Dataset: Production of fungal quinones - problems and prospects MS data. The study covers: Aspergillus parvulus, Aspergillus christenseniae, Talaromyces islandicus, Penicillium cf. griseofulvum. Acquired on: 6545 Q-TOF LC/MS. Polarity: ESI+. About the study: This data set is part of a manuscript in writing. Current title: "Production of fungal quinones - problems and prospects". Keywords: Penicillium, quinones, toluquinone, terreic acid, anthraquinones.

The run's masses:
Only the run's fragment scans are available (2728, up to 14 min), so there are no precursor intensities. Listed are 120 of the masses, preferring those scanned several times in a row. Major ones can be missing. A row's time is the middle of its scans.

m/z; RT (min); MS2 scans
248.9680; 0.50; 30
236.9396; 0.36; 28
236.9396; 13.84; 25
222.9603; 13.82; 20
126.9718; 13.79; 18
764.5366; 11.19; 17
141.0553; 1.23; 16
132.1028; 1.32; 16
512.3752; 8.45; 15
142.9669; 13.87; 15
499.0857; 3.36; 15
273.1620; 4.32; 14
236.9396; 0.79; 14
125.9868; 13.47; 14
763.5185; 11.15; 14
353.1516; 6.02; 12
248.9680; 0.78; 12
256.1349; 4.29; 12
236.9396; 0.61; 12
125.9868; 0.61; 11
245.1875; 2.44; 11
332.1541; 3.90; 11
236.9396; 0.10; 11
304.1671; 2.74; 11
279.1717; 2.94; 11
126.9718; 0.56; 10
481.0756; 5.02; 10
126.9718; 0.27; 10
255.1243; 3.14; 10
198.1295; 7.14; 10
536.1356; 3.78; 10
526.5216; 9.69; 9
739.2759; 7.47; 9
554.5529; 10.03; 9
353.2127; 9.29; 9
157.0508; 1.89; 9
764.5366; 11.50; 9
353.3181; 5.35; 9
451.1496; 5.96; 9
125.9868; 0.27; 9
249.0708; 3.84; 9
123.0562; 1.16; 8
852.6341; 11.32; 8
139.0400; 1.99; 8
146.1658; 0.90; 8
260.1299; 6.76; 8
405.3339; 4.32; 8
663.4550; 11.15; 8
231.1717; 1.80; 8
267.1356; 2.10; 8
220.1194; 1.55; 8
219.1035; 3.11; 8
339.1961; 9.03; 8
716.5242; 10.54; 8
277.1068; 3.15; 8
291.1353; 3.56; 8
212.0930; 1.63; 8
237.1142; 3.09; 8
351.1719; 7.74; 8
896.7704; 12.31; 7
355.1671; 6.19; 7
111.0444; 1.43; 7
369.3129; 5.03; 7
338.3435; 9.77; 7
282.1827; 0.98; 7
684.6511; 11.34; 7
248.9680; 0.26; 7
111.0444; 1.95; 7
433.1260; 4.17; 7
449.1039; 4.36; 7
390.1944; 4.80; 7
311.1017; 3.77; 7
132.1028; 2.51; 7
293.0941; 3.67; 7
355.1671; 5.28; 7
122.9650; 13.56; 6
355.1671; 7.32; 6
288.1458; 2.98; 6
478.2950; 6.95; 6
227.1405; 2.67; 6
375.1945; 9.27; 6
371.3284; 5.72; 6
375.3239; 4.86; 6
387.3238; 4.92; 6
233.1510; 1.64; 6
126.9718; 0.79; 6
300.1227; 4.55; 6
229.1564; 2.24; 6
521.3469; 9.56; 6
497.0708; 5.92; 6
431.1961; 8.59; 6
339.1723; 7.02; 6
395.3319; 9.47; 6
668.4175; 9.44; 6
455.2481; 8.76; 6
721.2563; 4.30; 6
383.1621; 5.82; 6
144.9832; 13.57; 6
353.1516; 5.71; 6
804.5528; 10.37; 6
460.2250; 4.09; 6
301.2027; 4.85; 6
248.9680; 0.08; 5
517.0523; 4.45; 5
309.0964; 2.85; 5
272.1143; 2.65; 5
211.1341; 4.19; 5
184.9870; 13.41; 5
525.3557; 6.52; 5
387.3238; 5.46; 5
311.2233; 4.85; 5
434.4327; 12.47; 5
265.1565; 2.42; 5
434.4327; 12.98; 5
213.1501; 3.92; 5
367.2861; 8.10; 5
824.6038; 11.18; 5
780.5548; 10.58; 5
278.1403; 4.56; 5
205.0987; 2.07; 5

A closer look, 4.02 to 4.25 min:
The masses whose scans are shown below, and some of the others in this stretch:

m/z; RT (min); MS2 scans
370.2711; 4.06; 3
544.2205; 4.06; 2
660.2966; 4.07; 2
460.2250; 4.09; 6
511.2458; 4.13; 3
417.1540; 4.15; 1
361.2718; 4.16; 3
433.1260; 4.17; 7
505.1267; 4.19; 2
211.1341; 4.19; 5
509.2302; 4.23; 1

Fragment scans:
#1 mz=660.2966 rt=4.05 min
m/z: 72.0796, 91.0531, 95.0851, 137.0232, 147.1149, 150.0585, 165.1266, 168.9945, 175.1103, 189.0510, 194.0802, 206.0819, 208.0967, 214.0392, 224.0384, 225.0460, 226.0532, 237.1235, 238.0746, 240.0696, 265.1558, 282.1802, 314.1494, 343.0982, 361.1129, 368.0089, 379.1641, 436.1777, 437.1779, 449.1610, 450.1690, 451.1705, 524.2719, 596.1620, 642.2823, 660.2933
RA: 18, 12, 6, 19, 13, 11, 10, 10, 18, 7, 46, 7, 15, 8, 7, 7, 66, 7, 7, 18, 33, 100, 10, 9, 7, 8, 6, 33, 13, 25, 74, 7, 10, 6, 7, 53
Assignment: Low-mass fragments fit 95.0851 C7H11+, 91.0531 C7H7+. No formula scored well. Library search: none.

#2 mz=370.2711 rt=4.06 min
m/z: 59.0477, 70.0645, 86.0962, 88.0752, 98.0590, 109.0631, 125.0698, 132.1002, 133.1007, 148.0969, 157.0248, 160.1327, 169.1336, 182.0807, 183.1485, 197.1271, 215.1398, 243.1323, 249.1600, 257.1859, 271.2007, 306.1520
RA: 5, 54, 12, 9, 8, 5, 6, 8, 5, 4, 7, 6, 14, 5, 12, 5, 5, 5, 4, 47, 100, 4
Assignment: Likely formula C19H35N3O4 ([M+H]+, ion C19H36N3O4+). A better scan would help confirm this.
Fragment ions: 70.0645 C4H8N+; 86.0962 C5H12N+; 88.0752 C4H10NO+; 98.0590 C5H8NO+; 125.0698 C6H9N2O+; 133.1007 C10H13+; 148.0969 C6H14NO3+; 157.0248 C5H5N2O4+; 160.1327 C8H18NO2+; 169.1336 C9H17N2O+; 182.0807 C9H12NO3+; 183.1485 C10H19N2O+; 197.1271 C10H17N2O2+; 243.1323 C11H19N2O4+; 257.1859 C13H25N2O3+; 271.2007 C14H27N2O3+ (C5H9NO lost)

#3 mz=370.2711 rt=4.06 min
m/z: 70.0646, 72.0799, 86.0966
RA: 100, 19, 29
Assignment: Likely formula C19H35N3O4 ([M+H]+, ion C19H36N3O4+).
Fragment ions: 70.0646 C4H8N+; 72.0799 C4H10N+; 86.0966 C5H12N+

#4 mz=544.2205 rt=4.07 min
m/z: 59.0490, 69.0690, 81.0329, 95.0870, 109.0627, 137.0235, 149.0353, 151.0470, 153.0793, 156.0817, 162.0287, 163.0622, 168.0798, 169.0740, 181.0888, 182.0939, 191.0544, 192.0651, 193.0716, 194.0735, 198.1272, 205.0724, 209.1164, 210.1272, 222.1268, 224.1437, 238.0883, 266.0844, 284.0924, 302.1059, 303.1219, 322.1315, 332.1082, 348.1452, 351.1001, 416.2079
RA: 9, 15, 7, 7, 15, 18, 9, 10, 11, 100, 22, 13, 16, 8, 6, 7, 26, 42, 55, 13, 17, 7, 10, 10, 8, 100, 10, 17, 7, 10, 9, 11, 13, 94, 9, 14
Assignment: Low-mass fragments fit 69.0690 C5H9+, 59.0490 C3H7O+. No formula scored well. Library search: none.

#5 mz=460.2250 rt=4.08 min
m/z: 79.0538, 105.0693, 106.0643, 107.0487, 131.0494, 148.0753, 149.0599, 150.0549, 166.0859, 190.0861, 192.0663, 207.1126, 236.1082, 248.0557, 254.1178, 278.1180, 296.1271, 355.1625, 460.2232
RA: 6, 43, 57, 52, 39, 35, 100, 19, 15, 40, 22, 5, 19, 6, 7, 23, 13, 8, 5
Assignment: Likely formula C27H29N3O4 ([M+H]+, ion C27H30N3O4+). Class: Carboxylic acids and derivatives.
Ranked candidates for C27H29N3O4 [M+H]+: NC(CC(=O)NC(CC(=O)NC(CC(=O)O)c1ccccc1)c1ccccc1)c1ccccc1 (in silico): 0.18; none of these: 0.82
Fragment ions: 79.0538 C6H7+; 105.0693 C8H9+; 106.0643 C7H8N+; 107.0487 C7H7O+; 131.0494 C9H7O+; 148.0753 C9H10NO+; 149.0599 C9H9O2+; 150.0549 C8H8NO2+; 166.0859 C9H12NO2+; 190.0861 C11H12NO2+; 207.1126 C11H15N2O2+; 254.1178 C16H16NO2+; 278.1180 C18H16NO2+; 296.1271 C18H18NO3+; 355.1625 C20H23N2O4+; 460.2232 C27H30N3O4+ precursor

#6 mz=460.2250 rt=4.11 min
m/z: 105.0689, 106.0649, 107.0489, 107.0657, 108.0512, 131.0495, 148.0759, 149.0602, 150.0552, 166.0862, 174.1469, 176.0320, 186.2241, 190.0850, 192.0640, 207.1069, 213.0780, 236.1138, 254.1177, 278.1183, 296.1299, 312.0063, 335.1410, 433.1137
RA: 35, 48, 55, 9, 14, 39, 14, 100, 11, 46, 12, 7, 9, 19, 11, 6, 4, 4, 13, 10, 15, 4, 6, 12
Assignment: Likely formula C27H29N3O4 ([M+H]+, ion C27H30N3O4+). Class: Carboxylic acids and derivatives.
Ranked candidates for C27H29N3O4 [M+H]+: NC(CC(=O)NC(CC(=O)NC(CC(=O)O)c1ccccc1)c1ccccc1)c1ccccc1 (in silico): 0.18; none of these: 0.82
Fragment ions: 105.0689 C8H9+; 106.0649 C7H8N+; 107.0489 C7H7O+; 131.0495 C9H7O+; 148.0759 C9H10NO+; 149.0602 C9H9O2+; 150.0552 C8H8NO2+; 166.0862 C9H12NO2+; 190.0850 C11H12NO2+; 192.0640 C10H10NO3+; 254.1177 C16H16NO2+; 278.1183 C18H16NO2+; 296.1299 C21H16N2+•; 335.1410 C25H19O+

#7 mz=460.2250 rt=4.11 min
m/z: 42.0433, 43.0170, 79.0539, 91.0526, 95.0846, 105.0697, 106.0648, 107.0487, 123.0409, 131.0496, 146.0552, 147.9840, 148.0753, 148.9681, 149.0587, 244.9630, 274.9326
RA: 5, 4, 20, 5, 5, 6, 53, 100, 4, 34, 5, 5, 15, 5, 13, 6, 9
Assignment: Tentative composition C27H30N3O4+.
Fragment ions: 43.0170 C2H3O+; 79.0539 C6H7+; 95.0846 C7H11+; 105.0697 C8H9+; 106.0648 C7H8N+; 107.0487 C7H7O+; 131.0496 C9H7O+; 146.0552 C4H8N3O3+; 148.0753 C9H10NO+; 149.0587 C9H9O2+

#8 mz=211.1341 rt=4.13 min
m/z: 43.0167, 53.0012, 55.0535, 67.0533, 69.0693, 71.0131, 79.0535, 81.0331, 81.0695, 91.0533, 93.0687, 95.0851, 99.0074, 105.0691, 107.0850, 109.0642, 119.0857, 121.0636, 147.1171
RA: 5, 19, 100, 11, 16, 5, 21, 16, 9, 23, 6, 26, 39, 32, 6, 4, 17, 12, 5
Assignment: Likely formula C12H18O3 ([M+H]+, ion C12H19O3+).
Fragment ions: 43.0167 C2H3O+; 53.0012 C3HO+; 55.0535 C4H7+; 67.0533 C5H7+; 69.0693 C5H9+; 71.0131 C3H3O2+; 79.0535 C6H7+; 81.0331 C5H5O+; 81.0695 C6H9+; 91.0533 C7H7+; 93.0687 C7H9+; 95.0851 C7H11+; 99.0074 C4H3O3+; 105.0691 C8H9+; 107.0850 C8H11+; 109.0642 C7H9O+; 119.0857 C9H11+ (C3H8O3 lost); 121.0636 C8H9O+ (C4H10O2 lost); 147.1171 C11H15+ (CH2O2 + H2O lost)

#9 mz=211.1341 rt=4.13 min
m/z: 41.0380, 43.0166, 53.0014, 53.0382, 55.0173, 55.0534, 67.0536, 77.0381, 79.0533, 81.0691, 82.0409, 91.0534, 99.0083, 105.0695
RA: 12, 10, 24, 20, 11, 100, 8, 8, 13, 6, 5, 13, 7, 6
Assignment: Likely formula C12H18O3 ([M+H]+, ion C12H19O3+).
Fragment ions: 41.0380 C3H5+; 53.0014 C3HO+; 53.0382 C4H5+; 55.0173 C3H3O+; 55.0534 C4H7+; 67.0536 C5H7+; 77.0381 C6H5+; 79.0533 C6H7+; 81.0691 C6H9+; 91.0534 C7H7+; 99.0083 C4H3O3+; 105.0695 C8H9+

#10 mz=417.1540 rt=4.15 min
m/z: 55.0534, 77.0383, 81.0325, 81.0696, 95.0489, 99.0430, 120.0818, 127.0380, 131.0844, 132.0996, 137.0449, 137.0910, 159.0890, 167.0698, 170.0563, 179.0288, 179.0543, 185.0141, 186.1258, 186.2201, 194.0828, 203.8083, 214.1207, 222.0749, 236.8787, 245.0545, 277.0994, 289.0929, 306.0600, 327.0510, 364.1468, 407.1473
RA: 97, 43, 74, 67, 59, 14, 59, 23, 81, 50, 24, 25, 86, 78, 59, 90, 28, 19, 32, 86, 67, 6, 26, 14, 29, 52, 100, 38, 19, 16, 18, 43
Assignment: Low-mass fragments fit 131.0844 C10H11+, 81.0696 C6H9+, 77.0383 C6H5+, 55.0534 C4H7+. No formula scored well. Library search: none.

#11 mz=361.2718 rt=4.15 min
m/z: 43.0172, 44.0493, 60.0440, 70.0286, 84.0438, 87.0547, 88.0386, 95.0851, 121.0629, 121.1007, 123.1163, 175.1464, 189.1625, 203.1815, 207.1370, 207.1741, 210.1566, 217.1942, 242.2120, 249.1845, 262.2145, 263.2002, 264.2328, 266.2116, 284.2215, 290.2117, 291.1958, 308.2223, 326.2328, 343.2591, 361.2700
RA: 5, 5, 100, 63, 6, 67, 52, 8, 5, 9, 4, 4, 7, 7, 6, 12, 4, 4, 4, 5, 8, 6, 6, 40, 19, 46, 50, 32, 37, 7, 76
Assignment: Likely formula C18H36N2O5 ([M+H]+, ion C18H37N2O5+).
Fragment ions: 43.0172 C2H3O+; 44.0493 C2H6N+; 60.0440 C2H6NO+; 70.0286 C3H4NO+; 84.0438 C4H6NO+; 87.0547 C3H7N2O+; 88.0386 C3H6NO2+; 95.0851 C7H11+; 121.1007 C9H13+; 123.1163 C9H15+; 189.1625 C14H21+; 217.1942 C16H25+; 242.2120 C14H28NO2+; 249.1845 C16H25O2+; 262.2145 C17H28NO+; 263.2002 C17H27O2+; 264.2328 C17H30NO+; 266.2116 C16H28NO2+; 284.2215 C16H30NO3+ (C2H7NO2 lost); 290.2117 C18H28NO2+; 308.2223 C18H30NO3+ (2 H2O + NH3 lost); 326.2328 C18H32NO4+ (H2O + NH3 lost); 343.2591 C18H35N2O4+ (H2O lost); 361.2700 C18H37N2O5+ precursor

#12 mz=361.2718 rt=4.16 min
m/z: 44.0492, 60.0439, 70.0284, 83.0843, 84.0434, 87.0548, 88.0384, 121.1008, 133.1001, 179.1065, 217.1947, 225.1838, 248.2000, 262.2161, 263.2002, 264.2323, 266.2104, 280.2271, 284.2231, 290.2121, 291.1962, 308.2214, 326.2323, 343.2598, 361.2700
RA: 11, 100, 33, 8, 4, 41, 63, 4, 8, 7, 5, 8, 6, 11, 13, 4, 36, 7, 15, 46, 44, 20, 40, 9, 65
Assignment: Likely formula C18H36N2O5 ([M+H]+, ion C18H37N2O5+).
Fragment ions: 44.0492 C2H6N+; 60.0439 C2H6NO+; 70.0284 C3H4NO+; 84.0434 C4H6NO+; 87.0548 C3H7N2O+; 88.0384 C3H6NO2+; 121.1008 C9H13+; 133.1001 C10H13+; 179.1065 C11H15O2+; 217.1947 C16H25+; 225.1838 C14H25O2+; 248.2000 C16H26NO+; 262.2161 C17H28NO+; 263.2002 C17H27O2+; 264.2323 C17H30NO+; 266.2104 C16H28NO2+; 280.2271 C17H30NO2+; 290.2121 C18H28NO2+; 308.2214 C18H30NO3+ (2 H2O + NH3 lost); 326.2323 C18H32NO4+ (H2O + NH3 lost); 343.2598 C18H35N2O4+ (H2O lost); 361.2700 C18H37N2O5+ precursor

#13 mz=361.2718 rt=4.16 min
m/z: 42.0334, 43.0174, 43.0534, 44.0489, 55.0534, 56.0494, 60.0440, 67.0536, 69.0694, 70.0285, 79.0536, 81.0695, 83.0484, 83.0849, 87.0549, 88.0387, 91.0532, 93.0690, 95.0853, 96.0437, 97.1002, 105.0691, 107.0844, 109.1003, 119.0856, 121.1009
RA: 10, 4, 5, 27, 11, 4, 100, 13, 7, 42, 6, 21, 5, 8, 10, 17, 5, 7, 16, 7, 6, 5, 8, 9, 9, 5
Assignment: Likely formula C18H36N2O5 ([M+H]+, ion C18H37N2O5+).
Ranked candidates for C18H36N2O5 [M+H]+: Neoenactin NL1, CCCCCC(O)CCCCCCC(=O)CCN(O)C(=O)C(N)CO: 0.37; none of these: 0.63
Fragment ions: 42.0334 C2H4N+; 43.0174 C2H3O+; 43.0534 C3H7+; 44.0489 C2H6N+; 55.0534 C4H7+; 56.0494 C3H6N+; 60.0440 C2H6NO+; 67.0536 C5H7+; 69.0694 C5H9+; 70.0285 C3H4NO+; 79.0536 C6H7+; 81.0695 C6H9+; 83.0484 C5H7O+; 83.0849 C6H11+; 87.0549 C3H7N2O+; 88.0387 C3H6NO2+; 91.0532 C7H7+; 93.0690 C7H9+; 95.0853 C7H11+; 96.0437 C5H6NO+; 97.1002 C7H13+; 105.0691 C8H9+; 107.0844 C8H11+; 109.1003 C8H13+; 119.0856 C9H11+; 121.1009 C9H13+

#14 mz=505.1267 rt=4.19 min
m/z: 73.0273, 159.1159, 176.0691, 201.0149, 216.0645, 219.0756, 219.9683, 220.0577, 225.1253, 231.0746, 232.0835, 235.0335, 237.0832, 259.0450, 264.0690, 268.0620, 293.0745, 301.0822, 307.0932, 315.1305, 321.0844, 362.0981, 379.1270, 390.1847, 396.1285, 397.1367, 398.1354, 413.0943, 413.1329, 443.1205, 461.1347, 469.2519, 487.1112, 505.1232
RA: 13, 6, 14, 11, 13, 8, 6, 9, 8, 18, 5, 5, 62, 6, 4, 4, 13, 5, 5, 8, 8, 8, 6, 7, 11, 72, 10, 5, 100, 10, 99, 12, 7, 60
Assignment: Neutral losses: CO2 to 461.1347. Low-mass fragments fit 159.1159 C12H15+. Formula candidates: C18H25N4O11S+, score 0.10. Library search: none.

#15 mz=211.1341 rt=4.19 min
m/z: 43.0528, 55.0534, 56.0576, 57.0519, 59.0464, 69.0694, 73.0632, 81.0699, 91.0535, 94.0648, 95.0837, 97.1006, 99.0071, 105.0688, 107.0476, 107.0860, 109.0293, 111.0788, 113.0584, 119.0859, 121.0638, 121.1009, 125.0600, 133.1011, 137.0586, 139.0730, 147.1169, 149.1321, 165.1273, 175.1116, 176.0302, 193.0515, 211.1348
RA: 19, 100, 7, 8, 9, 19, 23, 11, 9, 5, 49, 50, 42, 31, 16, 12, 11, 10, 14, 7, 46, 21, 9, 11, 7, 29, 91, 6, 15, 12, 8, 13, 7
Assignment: Composition C12H19O3+; not identified further.
Fragment ions: 55.0534 C4H7+; 69.0694 C5H9+; 81.0699 C6H9+; 91.0535 C7H7+; 97.1006 C7H13+; 99.0071 C4H3O3+; 105.0688 C8H9+; 107.0860 C8H11+; 119.0859 C9H11+ (C3H8O3 lost); 121.0638 C8H9O+ (C4H10O2 lost); 121.1009 C9H13+ (C3H6O3 lost); 125.0600 C7H9O2+ (C5H10O lost); 133.1011 C10H13+ (C2H6O3 lost); 137.0586 C8H9O2+ (C4H10O lost); 147.1169 C11H15+ (CH2O2 + H2O lost); 149.1321 C11H17+ (CH2O3 lost); 165.1273 C11H17O+ (CH2O2 lost); 175.1116 C12H15O+ (2 H2O lost); 211.1348 C12H19O3+ precursor

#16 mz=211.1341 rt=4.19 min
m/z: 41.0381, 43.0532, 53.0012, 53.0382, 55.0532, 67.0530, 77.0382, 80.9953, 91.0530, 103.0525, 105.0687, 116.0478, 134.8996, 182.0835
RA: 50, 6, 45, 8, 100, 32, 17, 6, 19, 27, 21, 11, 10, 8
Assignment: Composition C12H19O3+; not identified further.
Fragment ions: 41.0381 C3H5+; 43.0532 C3H7+; 53.0012 C3HO+; 53.0382 C4H5+; 55.0532 C4H7+; 77.0382 C6H5+; 91.0530 C7H7+; 105.0687 C8H9+

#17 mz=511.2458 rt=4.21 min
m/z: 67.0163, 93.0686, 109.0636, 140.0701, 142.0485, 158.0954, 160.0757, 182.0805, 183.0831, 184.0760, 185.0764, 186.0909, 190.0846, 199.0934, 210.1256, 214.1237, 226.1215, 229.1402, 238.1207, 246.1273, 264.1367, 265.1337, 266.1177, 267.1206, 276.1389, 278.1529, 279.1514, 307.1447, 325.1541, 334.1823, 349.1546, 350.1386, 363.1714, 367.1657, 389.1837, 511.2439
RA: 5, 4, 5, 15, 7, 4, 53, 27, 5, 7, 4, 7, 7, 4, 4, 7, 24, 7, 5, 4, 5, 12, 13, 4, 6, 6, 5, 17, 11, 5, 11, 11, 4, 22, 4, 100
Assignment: Low-mass fragments fit 158.0954 C11H12N+. No formula scored well. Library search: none.

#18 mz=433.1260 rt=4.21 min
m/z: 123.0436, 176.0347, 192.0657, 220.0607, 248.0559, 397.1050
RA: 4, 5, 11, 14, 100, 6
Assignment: Likely formula C20H20N2O9 ([M+H]+, ion C20H21N2O9+).
Ranked candidates for C20H20N2O9 [M+H]+: Trichodermamide A, COc1ccc2cc(NC(=O)C3=NOC4C(O)C=CC(O)C4(O)C3)c(=O)oc2c1OC: 0.08; COc1ccc2cc(OC(=O)C3=NOC4C(O)C=CC(O)C4(O)C3)c(=O)[nH]c2c1OC: 0.06; none of these: 0.86
Fragment ions: 123.0436 C7H7O2+; 176.0347 C9H6NO3+; 192.0657 C10H10NO3+; 220.0607 C11H10NO4+; 248.0559 C12H10NO5+

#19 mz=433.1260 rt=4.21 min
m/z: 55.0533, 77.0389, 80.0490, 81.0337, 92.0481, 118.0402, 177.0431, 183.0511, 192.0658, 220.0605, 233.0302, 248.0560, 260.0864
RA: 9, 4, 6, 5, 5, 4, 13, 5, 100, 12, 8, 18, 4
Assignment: [M+H]+ of C20H20N2O9; a weak lead is Trichodermamide A, COc1ccc2cc(NC(=O)C3=NOC4C(O)C=CC(O)C4(O)C3)c(=O)oc2c1OC or something close to it.
Ranked candidates for C20H20N2O9 [M+H]+: Trichodermamide A, COc1ccc2cc(NC(=O)C3=NOC4C(O)C=CC(O)C4(O)C3)c(=O)oc2c1OC: 0.16; COc1ccc2cc(OC(=O)C3=NOC4C(O)C=CC(O)C4(O)C3)c(=O)[nH]c2c1OC: 0.13; none of these: 0.71
Fragment ions: 55.0533 C4H7+; 77.0389 C6H5+; 80.0490 C5H6N+; 81.0337 C5H5O+; 192.0658 C10H10NO3+; 220.0605 C11H10NO4+; 248.0560 C12H10NO5+

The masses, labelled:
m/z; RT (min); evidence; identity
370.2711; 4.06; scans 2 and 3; probably C19H35N3O4 [M+H]+
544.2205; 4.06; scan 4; not assigned
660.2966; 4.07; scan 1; not assigned
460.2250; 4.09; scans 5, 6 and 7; probably C27H29N3O4 [M+H]+
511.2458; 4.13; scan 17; not assigned
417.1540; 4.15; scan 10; not assigned
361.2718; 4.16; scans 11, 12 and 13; probably C18H36N2O5 [M+H]+
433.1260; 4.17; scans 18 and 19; tentatively Trichodermamide A or an isomer, C20H20N2O9 [M+H]+
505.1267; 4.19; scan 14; not assigned
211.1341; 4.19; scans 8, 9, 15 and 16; probably C12H18O3 [M+H]+
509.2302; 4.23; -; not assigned